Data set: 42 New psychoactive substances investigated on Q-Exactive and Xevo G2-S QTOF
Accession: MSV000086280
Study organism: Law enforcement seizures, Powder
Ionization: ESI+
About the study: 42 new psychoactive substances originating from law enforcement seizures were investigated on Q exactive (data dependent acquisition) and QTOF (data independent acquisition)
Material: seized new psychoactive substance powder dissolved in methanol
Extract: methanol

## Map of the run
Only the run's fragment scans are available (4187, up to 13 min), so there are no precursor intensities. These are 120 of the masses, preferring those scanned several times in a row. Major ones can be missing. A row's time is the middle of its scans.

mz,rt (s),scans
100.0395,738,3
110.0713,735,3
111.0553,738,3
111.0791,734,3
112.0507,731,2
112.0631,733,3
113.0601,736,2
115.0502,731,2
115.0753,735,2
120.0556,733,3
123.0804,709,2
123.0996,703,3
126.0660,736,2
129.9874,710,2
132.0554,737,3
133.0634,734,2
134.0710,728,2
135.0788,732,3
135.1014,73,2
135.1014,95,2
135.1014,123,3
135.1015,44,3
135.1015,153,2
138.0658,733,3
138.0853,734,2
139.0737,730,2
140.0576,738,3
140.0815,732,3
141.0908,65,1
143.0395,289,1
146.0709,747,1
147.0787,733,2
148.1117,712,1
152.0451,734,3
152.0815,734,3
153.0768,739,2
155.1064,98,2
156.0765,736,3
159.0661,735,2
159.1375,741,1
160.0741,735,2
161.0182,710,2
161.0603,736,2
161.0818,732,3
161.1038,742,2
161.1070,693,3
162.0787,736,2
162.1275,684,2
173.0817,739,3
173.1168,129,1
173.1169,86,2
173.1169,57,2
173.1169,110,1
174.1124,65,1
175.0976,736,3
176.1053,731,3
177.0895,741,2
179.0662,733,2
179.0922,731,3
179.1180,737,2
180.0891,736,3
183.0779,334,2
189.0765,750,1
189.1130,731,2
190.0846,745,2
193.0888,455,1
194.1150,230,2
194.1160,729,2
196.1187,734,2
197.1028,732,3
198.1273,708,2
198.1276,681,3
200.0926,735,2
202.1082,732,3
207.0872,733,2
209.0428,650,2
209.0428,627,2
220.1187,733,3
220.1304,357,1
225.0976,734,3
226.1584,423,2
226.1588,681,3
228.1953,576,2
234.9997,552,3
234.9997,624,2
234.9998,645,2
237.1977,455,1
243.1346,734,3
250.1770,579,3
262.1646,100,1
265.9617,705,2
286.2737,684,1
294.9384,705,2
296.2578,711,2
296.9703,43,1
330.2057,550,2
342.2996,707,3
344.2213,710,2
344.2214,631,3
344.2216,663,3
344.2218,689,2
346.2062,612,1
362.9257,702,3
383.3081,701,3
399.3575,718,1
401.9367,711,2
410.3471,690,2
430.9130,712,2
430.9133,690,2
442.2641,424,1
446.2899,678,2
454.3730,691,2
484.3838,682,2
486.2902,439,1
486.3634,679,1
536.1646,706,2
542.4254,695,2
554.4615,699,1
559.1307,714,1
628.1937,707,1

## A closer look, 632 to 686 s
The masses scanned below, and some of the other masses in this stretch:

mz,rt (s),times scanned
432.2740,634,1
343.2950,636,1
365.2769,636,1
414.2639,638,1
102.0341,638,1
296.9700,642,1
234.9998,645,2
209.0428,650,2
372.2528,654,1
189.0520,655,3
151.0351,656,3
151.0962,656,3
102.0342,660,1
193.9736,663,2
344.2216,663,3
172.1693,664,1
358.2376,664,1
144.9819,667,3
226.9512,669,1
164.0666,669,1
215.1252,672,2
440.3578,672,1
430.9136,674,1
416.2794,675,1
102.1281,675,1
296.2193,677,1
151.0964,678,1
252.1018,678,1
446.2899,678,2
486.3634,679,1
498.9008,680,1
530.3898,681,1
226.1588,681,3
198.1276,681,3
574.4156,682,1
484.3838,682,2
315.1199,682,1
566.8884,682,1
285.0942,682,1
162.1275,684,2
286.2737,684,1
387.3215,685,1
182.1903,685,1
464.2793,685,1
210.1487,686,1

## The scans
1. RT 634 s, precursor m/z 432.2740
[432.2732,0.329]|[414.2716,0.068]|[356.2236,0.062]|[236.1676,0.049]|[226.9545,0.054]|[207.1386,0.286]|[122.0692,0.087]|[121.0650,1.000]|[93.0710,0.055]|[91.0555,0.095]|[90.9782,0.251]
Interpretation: Best ion formula, uncertain: C25H38NO5+. (p = 0.68).
Fragment ions: 93.0710 = C7H9+; 121.0650 = C8H9O+; 207.1386 = C13H19O2+; 356.2236 = C22H30NO3+; 432.2732 = C25H38NO5+ (precursor)

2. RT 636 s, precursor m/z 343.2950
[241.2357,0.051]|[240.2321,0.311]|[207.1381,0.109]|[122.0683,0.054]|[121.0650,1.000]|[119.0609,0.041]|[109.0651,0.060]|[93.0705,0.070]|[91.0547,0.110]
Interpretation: Best ion formula, uncertain: C19H39N2O3+. (p = 0.78).
Fragment ions: 91.0547 = C7H7+; 93.0705 = C7H9+; 109.0651 = C7H9O+; 119.0609 = C7H7N2+; 121.0650 = C8H9O+; 240.2321 = C15H30NO+

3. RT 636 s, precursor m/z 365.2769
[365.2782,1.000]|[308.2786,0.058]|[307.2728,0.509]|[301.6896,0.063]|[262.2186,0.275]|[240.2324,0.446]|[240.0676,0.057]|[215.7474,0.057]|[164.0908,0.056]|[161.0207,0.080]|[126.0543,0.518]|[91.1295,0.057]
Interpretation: Lauramidopropyl betaine, CCCCCCCCCCCC(=O)NCCC[N+](C)(C)CC(=O)[O-] or a close isomer (C19H38N2O3, [M+Na]+). (p = 0.92).
Fragment ions: 126.0543 = C6H8NO2+; 240.2324 = C15H30NO+; 262.2186 = C17H28NO+; 307.2728 = C17H36N2NaO+; 365.2782 = C19H38N2NaO3+ (precursor)

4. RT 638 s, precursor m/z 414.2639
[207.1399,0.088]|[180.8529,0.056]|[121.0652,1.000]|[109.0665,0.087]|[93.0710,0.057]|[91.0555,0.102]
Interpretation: Composition C25H36NO4+; not identified further. (p = 0.99).
Fragment ions: 93.0710 = C7H9+; 121.0652 = C8H9O+

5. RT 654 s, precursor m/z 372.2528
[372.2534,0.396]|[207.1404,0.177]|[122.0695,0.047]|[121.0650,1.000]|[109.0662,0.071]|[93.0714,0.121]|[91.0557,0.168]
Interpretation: Composition C23H34NO3+; not identified further. (p = 0.96).
Fragment ions: 121.0650 = C8H9O+; 372.2534 = C23H34NO3+ (precursor)

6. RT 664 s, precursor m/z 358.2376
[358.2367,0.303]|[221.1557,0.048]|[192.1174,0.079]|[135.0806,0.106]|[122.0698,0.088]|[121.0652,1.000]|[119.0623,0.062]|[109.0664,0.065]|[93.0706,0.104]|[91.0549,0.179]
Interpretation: Composition C22H32NO3+; not identified further. (p = 0.92).
Fragment ions: 91.0549 = C7H7+; 93.0706 = C7H9+; 121.0652 = C8H9O+; 135.0806 = C9H11O+; 358.2367 = C22H32NO3+ (precursor)

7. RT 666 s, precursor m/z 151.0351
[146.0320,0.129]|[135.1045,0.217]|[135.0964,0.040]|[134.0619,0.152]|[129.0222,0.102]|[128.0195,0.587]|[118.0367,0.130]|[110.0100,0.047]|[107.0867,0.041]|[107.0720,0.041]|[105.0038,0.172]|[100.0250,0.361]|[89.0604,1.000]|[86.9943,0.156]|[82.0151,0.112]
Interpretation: Probably not a sample metabolite as such: magnesium adduct ion, MgC5H7N2O2+. This scan alone may not settle the call. (p = 0.77)

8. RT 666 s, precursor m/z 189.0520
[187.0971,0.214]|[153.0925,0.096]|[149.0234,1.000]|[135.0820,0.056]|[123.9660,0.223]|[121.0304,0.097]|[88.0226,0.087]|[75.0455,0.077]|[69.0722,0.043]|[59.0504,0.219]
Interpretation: Composition C6H14KO4+; not identified further. This ion alone may not settle the call. Much of the strong signal is not assigned to this ion.

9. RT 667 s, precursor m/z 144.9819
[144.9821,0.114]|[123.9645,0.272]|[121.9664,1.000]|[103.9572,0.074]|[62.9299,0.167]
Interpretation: Likely inorganic or metal-containing ion. (p = 0.80)

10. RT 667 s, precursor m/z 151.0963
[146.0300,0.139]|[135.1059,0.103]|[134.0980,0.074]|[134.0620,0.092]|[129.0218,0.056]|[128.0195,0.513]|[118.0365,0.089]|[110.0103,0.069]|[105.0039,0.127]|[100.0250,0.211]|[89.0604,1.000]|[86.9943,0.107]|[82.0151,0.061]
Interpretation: [M+H]+ of C6H14O4, probably Triethylene glycol, OCCOCCOCCO.

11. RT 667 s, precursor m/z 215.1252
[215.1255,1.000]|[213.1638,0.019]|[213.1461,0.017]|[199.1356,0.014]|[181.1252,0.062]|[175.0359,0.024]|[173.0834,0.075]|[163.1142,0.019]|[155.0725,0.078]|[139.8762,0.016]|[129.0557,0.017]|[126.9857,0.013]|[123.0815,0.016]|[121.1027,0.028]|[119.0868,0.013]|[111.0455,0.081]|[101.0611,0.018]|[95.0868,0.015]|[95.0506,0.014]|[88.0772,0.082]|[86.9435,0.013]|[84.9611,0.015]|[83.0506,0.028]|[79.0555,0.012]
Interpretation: No confident formula. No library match.

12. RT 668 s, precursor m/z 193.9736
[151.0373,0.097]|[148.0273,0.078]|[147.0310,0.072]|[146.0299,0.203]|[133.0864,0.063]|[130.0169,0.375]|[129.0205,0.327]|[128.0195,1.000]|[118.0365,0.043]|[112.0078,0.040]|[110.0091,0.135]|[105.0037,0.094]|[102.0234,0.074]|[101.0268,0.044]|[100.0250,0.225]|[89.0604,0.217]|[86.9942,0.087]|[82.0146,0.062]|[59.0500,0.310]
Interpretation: No confident formula. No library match.

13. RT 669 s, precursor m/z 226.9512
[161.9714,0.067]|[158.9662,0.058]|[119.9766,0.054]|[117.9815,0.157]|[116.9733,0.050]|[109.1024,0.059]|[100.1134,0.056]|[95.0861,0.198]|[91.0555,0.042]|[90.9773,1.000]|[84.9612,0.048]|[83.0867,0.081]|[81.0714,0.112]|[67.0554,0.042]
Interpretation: Likely salt cluster ion. (p = 0.97)

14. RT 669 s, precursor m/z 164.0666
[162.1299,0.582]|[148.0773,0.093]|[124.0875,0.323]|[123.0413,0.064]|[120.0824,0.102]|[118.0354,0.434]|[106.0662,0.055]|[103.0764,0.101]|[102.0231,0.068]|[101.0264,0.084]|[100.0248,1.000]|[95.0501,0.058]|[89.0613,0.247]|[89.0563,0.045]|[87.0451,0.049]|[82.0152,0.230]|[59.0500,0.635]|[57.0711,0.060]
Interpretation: Probably not a sample metabolite as such: magnesium adduct ion, MgC6H10N3O+. This scan alone may not settle the call. (p = 0.85)

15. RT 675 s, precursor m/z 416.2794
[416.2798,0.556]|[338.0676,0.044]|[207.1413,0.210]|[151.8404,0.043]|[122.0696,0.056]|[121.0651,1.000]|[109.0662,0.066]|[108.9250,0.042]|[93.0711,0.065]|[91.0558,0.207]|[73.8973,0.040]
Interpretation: Composition C25H38NO4+; not identified further. (p = 0.97).
Fragment ions: 121.0651 = C8H9O+; 416.2798 = C25H38NO4+ (precursor)

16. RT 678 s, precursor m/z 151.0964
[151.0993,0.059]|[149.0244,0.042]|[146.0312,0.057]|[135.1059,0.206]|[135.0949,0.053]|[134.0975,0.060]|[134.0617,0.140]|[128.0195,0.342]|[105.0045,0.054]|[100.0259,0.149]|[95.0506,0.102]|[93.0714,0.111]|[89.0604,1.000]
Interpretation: [M+H]+ of C6H14O4, probably Triethylene glycol, OCCOCCOCCO.

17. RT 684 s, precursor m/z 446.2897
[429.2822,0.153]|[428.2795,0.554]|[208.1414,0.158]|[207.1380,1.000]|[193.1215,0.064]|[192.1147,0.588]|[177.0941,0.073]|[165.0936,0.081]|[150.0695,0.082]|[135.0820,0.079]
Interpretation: Best ion formula, uncertain: C26H40NO5+. (p = 0.55).
Fragment ions: 192.1147 = C12H16O2+•; 207.1380 = C13H19O2+; 428.2795 = C26H38NO4+

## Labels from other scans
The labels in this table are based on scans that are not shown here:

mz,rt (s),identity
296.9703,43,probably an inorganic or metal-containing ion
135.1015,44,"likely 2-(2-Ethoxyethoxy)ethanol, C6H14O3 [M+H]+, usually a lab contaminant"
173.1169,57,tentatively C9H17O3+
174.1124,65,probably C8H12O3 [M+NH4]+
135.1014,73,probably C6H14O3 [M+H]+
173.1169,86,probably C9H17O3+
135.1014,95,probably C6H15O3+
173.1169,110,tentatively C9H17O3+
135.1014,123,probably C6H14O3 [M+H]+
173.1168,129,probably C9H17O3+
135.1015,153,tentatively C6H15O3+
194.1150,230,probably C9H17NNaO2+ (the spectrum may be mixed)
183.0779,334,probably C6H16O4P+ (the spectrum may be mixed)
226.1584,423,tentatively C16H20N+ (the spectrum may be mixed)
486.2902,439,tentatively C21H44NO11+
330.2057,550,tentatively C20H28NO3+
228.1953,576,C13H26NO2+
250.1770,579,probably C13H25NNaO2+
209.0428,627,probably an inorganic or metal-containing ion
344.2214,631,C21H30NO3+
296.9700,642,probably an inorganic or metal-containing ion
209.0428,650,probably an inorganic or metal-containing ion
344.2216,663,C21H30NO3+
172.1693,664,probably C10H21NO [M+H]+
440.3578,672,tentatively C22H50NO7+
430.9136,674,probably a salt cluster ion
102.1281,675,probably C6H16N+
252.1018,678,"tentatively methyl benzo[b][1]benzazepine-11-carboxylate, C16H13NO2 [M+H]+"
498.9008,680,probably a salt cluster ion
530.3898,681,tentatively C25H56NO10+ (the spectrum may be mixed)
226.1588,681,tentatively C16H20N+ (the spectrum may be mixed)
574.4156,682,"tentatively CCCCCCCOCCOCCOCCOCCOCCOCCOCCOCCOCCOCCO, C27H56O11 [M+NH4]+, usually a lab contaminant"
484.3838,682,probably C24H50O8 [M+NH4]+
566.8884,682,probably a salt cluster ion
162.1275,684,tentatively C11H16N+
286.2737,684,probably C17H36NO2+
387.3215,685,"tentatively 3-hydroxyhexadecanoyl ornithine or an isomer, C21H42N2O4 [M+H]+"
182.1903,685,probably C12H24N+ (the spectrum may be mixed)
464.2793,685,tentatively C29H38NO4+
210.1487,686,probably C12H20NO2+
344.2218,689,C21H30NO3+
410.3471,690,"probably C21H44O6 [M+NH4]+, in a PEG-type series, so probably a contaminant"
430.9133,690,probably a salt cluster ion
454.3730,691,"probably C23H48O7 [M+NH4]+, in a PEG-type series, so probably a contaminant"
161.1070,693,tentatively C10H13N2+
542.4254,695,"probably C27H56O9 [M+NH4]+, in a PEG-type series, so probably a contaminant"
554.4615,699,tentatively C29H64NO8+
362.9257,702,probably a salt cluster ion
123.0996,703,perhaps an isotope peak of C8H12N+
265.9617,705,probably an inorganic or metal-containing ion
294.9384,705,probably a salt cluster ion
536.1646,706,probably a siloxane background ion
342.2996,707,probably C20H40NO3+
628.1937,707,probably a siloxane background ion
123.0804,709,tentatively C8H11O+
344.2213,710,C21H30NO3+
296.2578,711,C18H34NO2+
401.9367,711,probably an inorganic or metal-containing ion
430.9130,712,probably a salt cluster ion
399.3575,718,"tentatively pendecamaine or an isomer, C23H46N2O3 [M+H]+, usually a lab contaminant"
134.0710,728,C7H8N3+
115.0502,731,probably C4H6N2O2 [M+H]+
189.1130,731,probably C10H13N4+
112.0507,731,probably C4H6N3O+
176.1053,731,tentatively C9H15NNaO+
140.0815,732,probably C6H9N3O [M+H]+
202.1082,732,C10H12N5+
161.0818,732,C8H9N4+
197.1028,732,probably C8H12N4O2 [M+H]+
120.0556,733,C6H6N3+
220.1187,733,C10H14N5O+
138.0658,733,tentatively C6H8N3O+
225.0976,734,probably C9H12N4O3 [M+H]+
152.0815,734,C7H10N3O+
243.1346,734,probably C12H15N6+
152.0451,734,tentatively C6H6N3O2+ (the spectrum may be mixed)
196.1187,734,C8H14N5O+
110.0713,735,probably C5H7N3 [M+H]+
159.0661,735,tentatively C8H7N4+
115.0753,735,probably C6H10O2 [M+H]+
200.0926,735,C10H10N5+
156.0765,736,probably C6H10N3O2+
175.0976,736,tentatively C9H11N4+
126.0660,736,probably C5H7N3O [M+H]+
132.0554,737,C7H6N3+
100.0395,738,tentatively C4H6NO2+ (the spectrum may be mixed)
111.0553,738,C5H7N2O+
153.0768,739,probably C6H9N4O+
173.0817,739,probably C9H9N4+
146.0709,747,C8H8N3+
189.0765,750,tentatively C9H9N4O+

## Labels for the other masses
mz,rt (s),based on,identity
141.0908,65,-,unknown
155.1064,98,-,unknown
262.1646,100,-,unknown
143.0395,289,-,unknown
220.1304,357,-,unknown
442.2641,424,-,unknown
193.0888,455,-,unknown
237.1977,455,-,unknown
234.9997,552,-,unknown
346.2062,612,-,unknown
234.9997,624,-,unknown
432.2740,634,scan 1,tentatively C25H38NO5+
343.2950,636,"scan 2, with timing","probably [M+H]+ of the molecule that gives 365.2769 (Lauramidopropyl betaine or an isomer), usually a lab contaminant"
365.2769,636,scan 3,"Lauramidopropyl betaine or an isomer, C19H38N2O3 [M+Na]+, usually a lab contaminant"
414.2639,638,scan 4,C25H36NO4+
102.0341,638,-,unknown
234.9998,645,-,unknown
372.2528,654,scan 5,C23H34NO3+
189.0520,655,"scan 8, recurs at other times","probably C6H14KO4+ (the spectrum may be mixed) (perhaps background, or a peak's tail)"
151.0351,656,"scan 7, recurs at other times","probably a magnesium adduct ion (perhaps background, or a peak's tail)"
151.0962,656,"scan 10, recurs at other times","likely Triethylene glycol, C6H14O4 [M+H]+, usually a lab contaminant (perhaps background, or a peak's tail)"
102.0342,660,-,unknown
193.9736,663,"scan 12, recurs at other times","unknown (perhaps background, or a peak's tail)"
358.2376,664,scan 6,C22H32NO3+
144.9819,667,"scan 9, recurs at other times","probably an inorganic or metal-containing ion (perhaps background, or a peak's tail)"
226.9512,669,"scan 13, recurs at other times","probably a salt cluster ion (perhaps background, or a peak's tail)"
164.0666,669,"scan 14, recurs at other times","probably a magnesium adduct ion (perhaps background, or a peak's tail)"
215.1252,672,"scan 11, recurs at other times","unknown (perhaps background, or a peak's tail)"
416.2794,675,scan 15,C25H38NO4+
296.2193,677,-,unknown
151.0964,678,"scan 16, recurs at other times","likely Triethylene glycol, C6H14O4 [M+H]+, usually a lab contaminant (perhaps background, or a peak's tail)"
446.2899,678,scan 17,tentatively C26H40NO5+
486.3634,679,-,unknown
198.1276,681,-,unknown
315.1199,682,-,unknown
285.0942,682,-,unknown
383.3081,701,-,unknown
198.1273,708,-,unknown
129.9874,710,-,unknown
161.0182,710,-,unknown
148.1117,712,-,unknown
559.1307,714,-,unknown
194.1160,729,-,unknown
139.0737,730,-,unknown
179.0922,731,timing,probably [M+H-H2O]+ of the molecule that gives 197.1028 (C8H12N4O2)
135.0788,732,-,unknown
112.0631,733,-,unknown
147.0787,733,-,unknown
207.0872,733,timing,probably [M+H-H2O]+ of the molecule that gives 225.0976 (C9H12N4O3)
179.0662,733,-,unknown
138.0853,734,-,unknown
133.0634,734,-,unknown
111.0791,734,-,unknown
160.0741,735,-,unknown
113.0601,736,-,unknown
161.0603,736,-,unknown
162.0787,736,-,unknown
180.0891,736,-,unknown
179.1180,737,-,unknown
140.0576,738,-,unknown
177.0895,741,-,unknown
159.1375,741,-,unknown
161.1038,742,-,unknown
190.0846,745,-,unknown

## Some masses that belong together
- At 636 s, 2 masses probably come from one molecule, Lauramidopropyl betaine or an isomer (C19H38N2O3), usually a lab contaminant: 365.2769 [M+Na]+ and 343.2950 [M+H]+.
- At 732 s, 2 masses probably come from one molecule, C8H12N4O2: 197.1028 [M+H]+ and 179.0922 [M+H-H2O]+.
- At 734 s, 2 masses probably come from one molecule, C9H12N4O3: 225.0976 [M+H]+ and 207.0872 [M+H-H2O]+.